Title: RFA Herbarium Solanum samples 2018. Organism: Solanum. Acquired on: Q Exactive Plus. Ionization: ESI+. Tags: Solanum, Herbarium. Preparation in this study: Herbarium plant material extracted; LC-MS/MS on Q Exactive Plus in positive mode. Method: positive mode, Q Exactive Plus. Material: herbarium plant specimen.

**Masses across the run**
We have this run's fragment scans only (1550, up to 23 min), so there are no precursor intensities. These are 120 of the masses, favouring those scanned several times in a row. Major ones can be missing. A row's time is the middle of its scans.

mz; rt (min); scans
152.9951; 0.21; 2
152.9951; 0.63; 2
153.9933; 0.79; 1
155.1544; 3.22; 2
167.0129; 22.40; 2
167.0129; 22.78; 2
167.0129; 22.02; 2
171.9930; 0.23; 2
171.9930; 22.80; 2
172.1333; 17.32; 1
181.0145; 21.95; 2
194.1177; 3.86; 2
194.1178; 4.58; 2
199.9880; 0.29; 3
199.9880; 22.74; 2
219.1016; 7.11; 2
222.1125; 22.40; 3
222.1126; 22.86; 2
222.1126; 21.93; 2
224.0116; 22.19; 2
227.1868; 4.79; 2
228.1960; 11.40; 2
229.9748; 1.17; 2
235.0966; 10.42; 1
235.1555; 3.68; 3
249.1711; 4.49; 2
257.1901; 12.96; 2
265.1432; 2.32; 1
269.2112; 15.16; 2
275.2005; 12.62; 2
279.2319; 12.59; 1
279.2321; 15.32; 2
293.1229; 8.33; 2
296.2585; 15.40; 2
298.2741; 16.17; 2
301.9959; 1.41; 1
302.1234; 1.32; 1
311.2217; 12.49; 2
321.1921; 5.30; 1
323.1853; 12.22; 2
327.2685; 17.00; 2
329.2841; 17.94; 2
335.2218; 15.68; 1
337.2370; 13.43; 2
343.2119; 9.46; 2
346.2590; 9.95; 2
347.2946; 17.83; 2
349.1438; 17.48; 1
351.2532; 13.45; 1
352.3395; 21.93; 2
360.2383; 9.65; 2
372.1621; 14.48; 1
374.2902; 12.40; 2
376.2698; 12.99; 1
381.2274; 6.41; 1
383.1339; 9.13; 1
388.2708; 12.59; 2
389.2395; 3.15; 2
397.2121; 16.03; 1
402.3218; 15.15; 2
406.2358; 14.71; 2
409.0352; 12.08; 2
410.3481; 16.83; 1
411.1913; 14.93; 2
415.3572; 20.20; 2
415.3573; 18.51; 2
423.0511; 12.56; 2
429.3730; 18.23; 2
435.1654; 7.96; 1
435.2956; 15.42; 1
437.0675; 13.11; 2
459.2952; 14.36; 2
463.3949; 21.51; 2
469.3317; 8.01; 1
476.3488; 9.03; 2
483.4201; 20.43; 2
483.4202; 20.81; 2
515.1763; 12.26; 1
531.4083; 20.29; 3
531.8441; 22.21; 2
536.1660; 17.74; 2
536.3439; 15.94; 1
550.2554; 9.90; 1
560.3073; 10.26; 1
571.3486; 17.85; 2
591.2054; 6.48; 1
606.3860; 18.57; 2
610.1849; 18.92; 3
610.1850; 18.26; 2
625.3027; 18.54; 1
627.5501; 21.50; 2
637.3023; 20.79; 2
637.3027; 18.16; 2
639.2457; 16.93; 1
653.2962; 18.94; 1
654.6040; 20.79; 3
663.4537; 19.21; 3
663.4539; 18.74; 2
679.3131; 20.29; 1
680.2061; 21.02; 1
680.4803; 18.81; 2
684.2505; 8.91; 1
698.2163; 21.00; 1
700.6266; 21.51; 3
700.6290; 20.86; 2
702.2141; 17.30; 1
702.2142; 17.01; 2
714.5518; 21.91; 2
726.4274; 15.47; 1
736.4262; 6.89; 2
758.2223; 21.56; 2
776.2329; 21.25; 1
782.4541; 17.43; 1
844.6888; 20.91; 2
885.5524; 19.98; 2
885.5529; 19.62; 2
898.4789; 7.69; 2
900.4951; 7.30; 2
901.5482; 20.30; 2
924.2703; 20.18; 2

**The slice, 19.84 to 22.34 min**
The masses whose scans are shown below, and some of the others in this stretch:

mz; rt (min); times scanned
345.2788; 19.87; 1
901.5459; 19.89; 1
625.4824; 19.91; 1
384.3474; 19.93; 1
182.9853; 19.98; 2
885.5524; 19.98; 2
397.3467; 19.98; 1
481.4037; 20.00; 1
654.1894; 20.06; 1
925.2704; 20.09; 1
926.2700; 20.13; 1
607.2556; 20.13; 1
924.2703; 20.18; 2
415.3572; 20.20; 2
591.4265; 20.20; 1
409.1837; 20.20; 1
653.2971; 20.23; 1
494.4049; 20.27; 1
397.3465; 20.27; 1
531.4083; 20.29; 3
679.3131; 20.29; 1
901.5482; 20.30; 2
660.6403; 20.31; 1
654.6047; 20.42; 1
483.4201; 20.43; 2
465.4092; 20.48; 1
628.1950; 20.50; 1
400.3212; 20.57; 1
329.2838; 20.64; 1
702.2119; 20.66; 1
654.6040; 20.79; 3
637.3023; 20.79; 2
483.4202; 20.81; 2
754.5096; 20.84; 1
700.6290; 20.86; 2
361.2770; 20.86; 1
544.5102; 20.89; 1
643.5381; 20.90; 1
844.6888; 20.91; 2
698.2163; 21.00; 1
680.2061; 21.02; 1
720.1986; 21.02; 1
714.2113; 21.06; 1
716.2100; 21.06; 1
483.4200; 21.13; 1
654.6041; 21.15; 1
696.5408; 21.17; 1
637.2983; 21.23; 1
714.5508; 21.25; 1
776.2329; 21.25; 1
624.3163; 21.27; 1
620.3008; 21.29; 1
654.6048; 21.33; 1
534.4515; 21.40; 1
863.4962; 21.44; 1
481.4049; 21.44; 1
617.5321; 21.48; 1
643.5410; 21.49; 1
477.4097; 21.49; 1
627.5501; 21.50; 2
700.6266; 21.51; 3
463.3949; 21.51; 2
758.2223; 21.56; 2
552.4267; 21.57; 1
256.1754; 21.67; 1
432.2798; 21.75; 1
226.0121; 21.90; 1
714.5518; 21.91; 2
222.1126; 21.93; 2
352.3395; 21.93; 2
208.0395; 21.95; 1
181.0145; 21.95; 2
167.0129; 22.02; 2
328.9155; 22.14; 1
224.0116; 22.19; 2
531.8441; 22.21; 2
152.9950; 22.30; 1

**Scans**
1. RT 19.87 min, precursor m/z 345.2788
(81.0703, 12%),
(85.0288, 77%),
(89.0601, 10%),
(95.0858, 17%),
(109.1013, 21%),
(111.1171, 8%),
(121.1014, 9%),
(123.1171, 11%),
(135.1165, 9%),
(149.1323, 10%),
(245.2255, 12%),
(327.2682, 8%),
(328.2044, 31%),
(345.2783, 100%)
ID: Peaks explained: 109.1013 C8H13+, 95.0858 C7H11+, 85.0288 C4H5O2+. Ion formula probably C23H37O2+. Confidence 0.76.

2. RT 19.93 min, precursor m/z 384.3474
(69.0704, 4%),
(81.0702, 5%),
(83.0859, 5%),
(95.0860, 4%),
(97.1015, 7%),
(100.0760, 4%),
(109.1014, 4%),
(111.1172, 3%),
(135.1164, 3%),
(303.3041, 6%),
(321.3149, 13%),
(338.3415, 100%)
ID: Ion C23H46NO3+, likely [M+H]+ of C23H45NO3; structure open. Confidence 0.96. Likely class: Fatty Acyls.

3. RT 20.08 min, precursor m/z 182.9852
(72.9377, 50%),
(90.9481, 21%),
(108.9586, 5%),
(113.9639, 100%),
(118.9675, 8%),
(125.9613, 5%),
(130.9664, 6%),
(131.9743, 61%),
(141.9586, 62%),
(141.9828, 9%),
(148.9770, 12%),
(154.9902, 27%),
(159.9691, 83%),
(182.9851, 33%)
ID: Likely inorganic or metal-containing ion. Confidence 0.80.

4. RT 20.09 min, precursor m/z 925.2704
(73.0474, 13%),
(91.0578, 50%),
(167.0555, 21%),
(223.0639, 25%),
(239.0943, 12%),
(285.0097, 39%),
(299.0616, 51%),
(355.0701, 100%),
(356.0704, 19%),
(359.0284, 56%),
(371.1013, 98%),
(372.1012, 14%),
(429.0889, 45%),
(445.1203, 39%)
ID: Likely siloxane background ion. Confidence 0.95.

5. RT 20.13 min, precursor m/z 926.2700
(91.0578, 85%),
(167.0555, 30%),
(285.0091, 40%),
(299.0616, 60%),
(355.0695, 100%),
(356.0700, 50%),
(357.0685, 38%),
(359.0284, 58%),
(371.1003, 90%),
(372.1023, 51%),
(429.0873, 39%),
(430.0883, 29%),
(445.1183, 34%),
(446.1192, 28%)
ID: Likely siloxane background ion. Confidence 0.95.

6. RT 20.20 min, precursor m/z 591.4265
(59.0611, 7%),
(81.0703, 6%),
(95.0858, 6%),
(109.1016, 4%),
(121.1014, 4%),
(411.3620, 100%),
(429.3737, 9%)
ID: [M+H]+ of C35H58O7; a weak lead is CCC(CCC(C)C1CCC2C3C(=O)C=C4CC(OC5OC(CO)C(O)C(O)C5O)CCC4(C)C3CCC12C)C(C)C or something close to it. Confidence 0.63. Likely class: Steroids and steroid derivatives.

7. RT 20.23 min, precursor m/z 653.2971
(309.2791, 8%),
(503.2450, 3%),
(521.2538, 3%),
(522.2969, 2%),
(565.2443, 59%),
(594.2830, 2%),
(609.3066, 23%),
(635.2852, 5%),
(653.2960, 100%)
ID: Ion formula probably C37H41N4O7+. The call may need more than this one scan. Confidence 0.60.

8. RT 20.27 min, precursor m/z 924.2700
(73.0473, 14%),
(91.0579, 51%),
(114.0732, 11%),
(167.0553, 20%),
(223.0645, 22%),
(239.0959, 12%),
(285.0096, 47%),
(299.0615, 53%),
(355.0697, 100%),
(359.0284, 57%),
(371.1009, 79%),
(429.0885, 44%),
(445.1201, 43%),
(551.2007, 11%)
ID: Likely siloxane background ion. Confidence 0.95.

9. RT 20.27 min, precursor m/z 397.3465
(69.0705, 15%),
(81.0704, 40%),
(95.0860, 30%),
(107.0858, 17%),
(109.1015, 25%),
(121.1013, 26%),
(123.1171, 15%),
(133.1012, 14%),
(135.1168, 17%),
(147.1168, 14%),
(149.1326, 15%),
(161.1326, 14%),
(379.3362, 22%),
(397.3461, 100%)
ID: Ion formula C28H45O+; adduct and structure open. Confidence 1.00. Likely class: Steroids and steroid derivatives.

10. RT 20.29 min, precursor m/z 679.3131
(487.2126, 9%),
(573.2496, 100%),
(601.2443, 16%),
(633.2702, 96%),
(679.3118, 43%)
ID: Fragments: 633.2702 C37H37N4O6+, 601.2443 C36H33N4O5+, 573.2496 C35H33N4O4+. Ion formula probably C39H43N4O7+. Confidence 0.70. Likely class: Tetrapyrroles and derivatives.

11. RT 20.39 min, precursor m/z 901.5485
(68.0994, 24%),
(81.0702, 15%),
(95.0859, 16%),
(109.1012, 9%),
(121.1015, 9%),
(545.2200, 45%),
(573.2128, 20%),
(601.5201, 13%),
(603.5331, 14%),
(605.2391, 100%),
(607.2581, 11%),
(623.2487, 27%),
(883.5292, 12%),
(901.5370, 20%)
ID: Peaks explained: 623.2487 C35H35N4O7+, 605.2391 C35H33N4O6+, 573.2128 C34H29N4O5+, 95.0859 C7H11+. Ion C55H73N4O7+, likely [M+H]+ of C55H72N4O7; structure open. Confidence 0.91. Likely class: Tetrapyrroles and derivatives.
Chance of each structure for C55H72N4O7 [M+H]+:
- C=Cc1c(C)c2cc3nc(c4c5[nH]c(cc6nc(cc1[nH]2)C(C=O)=C6CC)c(C)c5C(=O)C4(O)C(=O)OC)C(CCC(=O)OCC=C(C)CCCC(C)CCCC(C)CCCC(C)C)C3C, p=0.45
- none of these, p=0.55

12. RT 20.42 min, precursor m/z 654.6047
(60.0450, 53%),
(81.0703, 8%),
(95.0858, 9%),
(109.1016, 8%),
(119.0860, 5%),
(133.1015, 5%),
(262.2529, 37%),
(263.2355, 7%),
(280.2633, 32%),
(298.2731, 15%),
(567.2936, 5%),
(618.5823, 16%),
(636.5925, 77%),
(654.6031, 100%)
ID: Assigned product ions: 636.5925 C40H78NO4+, 280.2633 C18H34NO+, 262.2529 C18H32N+, 60.0450 C2H6NO+. Ion C40H80NO5+, likely [M+H]+ of C40H79NO5; structure open. Confidence 0.99. Likely class: Sphingolipids.

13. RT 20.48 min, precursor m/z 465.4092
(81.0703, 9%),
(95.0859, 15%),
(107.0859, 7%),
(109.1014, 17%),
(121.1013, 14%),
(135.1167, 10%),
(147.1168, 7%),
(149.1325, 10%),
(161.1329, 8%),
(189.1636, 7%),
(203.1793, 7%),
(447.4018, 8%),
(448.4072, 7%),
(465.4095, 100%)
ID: Ion formula probably C33H53O+. This ion alone may not settle the call. Confidence 0.90.

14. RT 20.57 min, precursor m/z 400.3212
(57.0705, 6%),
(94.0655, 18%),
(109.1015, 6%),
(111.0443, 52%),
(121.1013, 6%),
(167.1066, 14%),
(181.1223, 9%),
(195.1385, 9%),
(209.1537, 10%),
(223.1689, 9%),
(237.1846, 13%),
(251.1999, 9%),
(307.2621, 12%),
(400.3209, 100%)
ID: Ion formula probably C26H42NO2+. Confidence 0.59.

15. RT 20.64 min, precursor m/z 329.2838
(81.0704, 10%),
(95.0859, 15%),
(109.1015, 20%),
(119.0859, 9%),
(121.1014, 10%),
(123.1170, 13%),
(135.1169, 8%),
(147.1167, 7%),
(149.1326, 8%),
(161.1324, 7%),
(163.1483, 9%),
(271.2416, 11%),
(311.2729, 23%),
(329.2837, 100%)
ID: Fragments: 311.2729 C23H35+, 109.1015 C8H13+, 95.0859 C7H11+. Ion formula C23H37O+; adduct and structure open. Confidence 0.92.

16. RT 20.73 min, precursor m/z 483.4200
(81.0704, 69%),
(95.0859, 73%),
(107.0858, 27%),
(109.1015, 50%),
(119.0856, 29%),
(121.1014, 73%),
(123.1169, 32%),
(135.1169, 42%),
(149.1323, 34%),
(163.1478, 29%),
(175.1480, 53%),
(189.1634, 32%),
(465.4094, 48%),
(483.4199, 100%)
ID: Ion formula C33H55O2+; adduct and structure open. Confidence 0.97.

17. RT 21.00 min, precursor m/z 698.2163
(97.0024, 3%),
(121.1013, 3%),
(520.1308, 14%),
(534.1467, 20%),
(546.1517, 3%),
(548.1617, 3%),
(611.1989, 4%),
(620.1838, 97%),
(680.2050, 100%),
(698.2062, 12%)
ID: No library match. Tentative formulas, best first: C27H40NO20+ 0.26; C31H37N3NaO14+ 0.14. Mass differences fit H2O to 680.2050.

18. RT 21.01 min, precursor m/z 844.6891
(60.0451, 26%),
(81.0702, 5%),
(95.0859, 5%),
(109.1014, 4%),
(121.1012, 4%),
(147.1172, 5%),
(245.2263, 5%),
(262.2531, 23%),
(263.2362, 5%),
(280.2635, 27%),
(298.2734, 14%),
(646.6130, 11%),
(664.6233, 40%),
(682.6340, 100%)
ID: Tentatively the lipid HexCer 42:1;O4 (C48H93NO10, [M+H]+). Confidence 0.52.

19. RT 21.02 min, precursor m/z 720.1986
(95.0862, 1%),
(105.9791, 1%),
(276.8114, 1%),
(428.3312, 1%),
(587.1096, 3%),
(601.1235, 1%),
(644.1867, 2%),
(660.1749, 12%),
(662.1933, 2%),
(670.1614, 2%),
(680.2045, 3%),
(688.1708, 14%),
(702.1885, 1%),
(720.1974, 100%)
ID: C35H41BrF2NO8+ fits the precursor's mass; [M+H]+ of C35H40BrF2NO8. Structure not assigned.

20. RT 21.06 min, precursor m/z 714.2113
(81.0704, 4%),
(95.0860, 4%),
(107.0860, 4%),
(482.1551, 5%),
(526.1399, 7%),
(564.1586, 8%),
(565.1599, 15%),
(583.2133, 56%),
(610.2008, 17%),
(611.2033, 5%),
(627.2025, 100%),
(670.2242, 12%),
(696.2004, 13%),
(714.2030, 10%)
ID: Peaks explained: 696.2004 C35H28F2N7O7+, 670.2242 C34H30F2N7O6+, 95.0860 C7H11+. Formula only (level 4): C35H29F2N7O8, [M+H]+.

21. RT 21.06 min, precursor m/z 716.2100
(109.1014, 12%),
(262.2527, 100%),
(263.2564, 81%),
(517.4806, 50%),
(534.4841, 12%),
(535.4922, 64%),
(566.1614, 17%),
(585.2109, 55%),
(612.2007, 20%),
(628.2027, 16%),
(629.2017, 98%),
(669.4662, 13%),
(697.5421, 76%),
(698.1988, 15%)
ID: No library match. No formula scored well. Mass differences fit H2O to 698.1988. Fragments with one fitting formula: 109.1014 C8H13+.

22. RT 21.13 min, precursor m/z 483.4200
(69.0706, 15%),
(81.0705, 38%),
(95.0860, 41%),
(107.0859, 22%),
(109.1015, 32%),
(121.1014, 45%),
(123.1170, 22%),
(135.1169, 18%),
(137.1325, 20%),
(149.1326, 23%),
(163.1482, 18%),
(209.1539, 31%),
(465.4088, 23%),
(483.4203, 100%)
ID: Ion C33H55O2+, likely [M+H]+ of C33H54O2; structure open. Confidence 0.84.

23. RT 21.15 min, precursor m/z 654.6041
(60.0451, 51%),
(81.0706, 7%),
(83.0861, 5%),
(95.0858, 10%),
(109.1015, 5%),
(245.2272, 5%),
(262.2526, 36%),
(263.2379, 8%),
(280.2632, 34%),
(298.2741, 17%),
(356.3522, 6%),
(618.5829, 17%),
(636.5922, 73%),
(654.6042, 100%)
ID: Ion C40H80NO5+, likely [M+H]+ of C40H79NO5; structure open. Confidence 1.00. Likely class: Sphingolipids.

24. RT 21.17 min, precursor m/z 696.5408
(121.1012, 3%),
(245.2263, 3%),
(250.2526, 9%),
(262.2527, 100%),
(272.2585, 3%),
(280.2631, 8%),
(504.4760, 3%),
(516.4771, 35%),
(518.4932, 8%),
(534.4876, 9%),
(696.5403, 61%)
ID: Ion C40H74NO8+, likely [M+H]+ of C40H73NO8; structure open. Confidence 0.95. Likely class: Sphingolipids.

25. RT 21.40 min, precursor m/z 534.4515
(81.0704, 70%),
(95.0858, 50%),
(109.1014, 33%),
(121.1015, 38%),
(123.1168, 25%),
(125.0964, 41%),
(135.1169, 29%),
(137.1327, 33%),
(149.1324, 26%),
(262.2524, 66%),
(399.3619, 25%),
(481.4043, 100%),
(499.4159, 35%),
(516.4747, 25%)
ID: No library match. Tentative formulas, best first: C33H60NO4+ 0.90. Fragments with one fitting formula: 137.1327 C10H17+, 125.0964 C8H13O+, 121.1015 C9H13+, 95.0858 C7H11+, 81.0704 C6H9+.

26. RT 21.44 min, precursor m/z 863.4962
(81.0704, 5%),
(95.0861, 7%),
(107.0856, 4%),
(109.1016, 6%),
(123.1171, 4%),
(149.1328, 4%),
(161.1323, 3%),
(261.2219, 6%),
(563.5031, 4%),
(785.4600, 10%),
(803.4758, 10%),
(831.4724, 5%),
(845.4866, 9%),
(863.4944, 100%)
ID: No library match. No formula scored well. Mass differences fit H2O to 845.4866, C2H4O2 to 803.4758. Fragments with one fitting formula: 149.1328 C11H17+, 123.1171 C9H15+, 109.1016 C8H13+, 107.0856 C8H11+, 81.0704 C6H9+.

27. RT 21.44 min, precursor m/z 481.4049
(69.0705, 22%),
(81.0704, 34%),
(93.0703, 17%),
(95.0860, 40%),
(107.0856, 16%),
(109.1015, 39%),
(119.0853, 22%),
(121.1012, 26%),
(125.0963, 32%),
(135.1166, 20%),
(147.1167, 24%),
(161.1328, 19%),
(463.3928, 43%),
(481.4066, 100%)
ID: Assigned product ions: 463.3928 C33H51O+, 109.1015 C8H13+, 95.0860 C7H11+, 81.0704 C6H9+. Ion formula C33H53O2+; adduct and structure open. Confidence 0.98. Likely class: Prenol lipids.

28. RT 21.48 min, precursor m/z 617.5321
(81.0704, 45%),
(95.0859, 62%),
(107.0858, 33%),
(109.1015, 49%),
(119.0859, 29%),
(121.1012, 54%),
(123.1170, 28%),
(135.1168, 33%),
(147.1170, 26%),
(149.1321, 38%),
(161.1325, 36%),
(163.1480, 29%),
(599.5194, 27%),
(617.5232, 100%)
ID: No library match. No formula scored well. Fragments with one fitting formula: 161.1325 C12H17+, 121.1012 C9H13+, 109.1015 C8H13+, 95.0859 C7H11+, 81.0704 C6H9+.

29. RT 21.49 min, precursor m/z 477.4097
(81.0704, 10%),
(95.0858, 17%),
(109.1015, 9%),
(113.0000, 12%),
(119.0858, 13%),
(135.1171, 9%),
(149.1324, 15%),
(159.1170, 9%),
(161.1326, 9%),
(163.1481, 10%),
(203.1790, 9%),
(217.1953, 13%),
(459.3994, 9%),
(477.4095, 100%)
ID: Precursor ion composition C34H53O+; no structure assigned.

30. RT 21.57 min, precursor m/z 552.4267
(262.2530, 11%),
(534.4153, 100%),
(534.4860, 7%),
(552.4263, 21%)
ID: Assigned product ions: 534.4153 C32H56NO5+, 262.2530 C18H32N+. Best formula C32H57NO6 as [M+H]+; not identified further.

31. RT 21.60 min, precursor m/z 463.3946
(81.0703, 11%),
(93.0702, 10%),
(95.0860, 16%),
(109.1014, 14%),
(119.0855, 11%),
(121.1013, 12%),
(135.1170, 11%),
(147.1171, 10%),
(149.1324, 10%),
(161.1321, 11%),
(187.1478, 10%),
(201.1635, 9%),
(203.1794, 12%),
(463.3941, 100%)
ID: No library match. Tentative formulas, best first: C33H51O+ 0.55. Assuming C33H51O+: assigned ions: 109.1014 C8H13+, 95.0860 C7H11+.

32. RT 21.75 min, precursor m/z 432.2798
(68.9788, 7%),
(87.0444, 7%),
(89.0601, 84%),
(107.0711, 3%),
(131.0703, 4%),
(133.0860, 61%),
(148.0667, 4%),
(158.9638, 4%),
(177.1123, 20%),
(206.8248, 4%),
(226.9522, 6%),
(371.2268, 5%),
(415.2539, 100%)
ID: Nonaethylene glycol, OCCOCCOCCOCCOCCOCCOCCOCCOCCO or a close isomer (C18H38O10, [M+NH4]+). Confidence 0.92. Likely class: Organooxygen compounds.
Chance of each structure for C18H38O10 [M+NH4]+:
- Nonaethylene glycol, OCCOCCOCCOCCOCCOCCOCCOCCOCCO, p=0.43
- none of these, p=0.57

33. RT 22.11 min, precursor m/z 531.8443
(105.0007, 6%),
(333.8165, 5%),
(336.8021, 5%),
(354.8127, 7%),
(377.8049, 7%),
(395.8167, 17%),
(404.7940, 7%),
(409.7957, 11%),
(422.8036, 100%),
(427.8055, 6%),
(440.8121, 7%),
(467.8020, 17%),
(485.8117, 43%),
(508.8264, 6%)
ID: Likely inorganic or metal-containing ion. Confidence 0.80.

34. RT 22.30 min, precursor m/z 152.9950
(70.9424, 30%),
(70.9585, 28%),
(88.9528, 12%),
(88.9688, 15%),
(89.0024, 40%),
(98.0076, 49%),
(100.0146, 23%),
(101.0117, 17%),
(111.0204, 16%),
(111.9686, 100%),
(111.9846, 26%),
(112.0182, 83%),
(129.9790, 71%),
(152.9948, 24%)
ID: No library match. No formula scored well.

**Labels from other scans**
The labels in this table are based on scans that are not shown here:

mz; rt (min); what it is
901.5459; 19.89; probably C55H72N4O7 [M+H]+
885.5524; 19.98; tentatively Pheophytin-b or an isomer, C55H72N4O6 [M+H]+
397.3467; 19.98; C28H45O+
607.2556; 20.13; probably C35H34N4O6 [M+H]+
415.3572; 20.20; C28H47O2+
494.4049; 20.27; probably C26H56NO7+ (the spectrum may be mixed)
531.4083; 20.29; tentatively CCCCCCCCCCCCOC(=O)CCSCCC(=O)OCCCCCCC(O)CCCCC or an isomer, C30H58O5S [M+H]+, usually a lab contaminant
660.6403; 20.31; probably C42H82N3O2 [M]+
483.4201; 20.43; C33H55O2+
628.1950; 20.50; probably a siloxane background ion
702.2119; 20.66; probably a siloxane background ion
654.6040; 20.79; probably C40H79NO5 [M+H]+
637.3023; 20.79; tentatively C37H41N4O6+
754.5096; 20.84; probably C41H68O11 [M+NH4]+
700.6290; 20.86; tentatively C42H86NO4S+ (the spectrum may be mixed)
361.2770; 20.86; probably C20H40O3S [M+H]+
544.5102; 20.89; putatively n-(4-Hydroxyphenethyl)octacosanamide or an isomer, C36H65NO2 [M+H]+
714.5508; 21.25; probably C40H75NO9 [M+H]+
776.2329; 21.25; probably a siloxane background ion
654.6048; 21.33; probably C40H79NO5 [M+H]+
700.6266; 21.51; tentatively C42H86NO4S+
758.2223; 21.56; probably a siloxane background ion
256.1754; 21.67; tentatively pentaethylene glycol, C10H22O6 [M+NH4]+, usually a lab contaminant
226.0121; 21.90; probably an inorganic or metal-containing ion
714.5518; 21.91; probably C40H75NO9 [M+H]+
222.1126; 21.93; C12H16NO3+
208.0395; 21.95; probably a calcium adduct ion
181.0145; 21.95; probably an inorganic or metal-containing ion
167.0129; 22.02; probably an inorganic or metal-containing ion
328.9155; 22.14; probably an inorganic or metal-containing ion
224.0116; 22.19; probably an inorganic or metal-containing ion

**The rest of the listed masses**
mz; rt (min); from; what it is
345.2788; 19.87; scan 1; tentatively C23H37O2+
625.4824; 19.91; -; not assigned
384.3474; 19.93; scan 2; probably C23H45NO3 [M+H]+
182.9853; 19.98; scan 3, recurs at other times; probably an inorganic or metal-containing ion (perhaps background, or a peak's tail)
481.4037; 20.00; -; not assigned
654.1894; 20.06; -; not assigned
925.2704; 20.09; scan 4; probably a siloxane background ion
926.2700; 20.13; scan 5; probably a siloxane background ion
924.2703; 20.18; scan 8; probably a siloxane background ion
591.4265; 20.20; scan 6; tentatively CCC(CCC(C)C1CCC2C3C(=O)C=C4CC(OC5OC(CO)C(O)C(O)C5O)CCC4(C)C3CCC12C)C(C)C or an isomer, C35H58O7 [M+H]+
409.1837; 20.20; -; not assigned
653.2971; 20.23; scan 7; tentatively C37H41N4O7+
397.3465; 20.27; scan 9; C28H45O+
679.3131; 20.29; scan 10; tentatively C39H43N4O7+
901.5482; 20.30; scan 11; probably C55H72N4O7 [M+H]+
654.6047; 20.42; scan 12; probably C40H79NO5 [M+H]+
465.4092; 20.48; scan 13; tentatively C33H53O+
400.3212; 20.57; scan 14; tentatively C26H42NO2+
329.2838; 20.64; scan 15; C23H37O+
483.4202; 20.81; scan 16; C33H55O2+
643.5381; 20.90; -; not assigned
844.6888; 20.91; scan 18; tentatively HexCer 42:1;O4, C48H93NO10 [M+H]+
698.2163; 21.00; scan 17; not assigned
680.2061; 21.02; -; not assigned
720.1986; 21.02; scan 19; probably C35H40BrF2NO8 [M+H]+
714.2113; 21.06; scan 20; probably C35H29F2N7O8 [M+H]+
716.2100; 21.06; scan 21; not assigned
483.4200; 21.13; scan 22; probably C33H54O2 [M+H]+
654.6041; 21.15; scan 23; probably C40H79NO5 [M+H]+
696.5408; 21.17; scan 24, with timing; probably [M+H-H2O]+ of the molecule that gives 714.5508 (C40H75NO9)
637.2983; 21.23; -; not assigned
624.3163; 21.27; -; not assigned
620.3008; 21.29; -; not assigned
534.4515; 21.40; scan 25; not assigned
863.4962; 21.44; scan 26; not assigned
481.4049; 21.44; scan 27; C33H53O2+
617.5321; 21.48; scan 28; not assigned
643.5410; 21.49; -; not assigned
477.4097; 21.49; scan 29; C34H53O+
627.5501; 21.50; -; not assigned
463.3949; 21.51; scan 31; not assigned
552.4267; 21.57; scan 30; probably C32H57NO6 [M+H]+
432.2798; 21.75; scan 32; Nonaethylene glycol or an isomer, C18H38O10 [M+NH4]+, usually a lab contaminant
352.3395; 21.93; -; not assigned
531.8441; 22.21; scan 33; probably an inorganic or metal-containing ion
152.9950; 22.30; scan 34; not assigned

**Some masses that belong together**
- At 21.25 min, 2 masses probably come from one molecule, C40H75NO9: 714.5508 [M+H]+ and 696.5408 [M+H-H2O]+.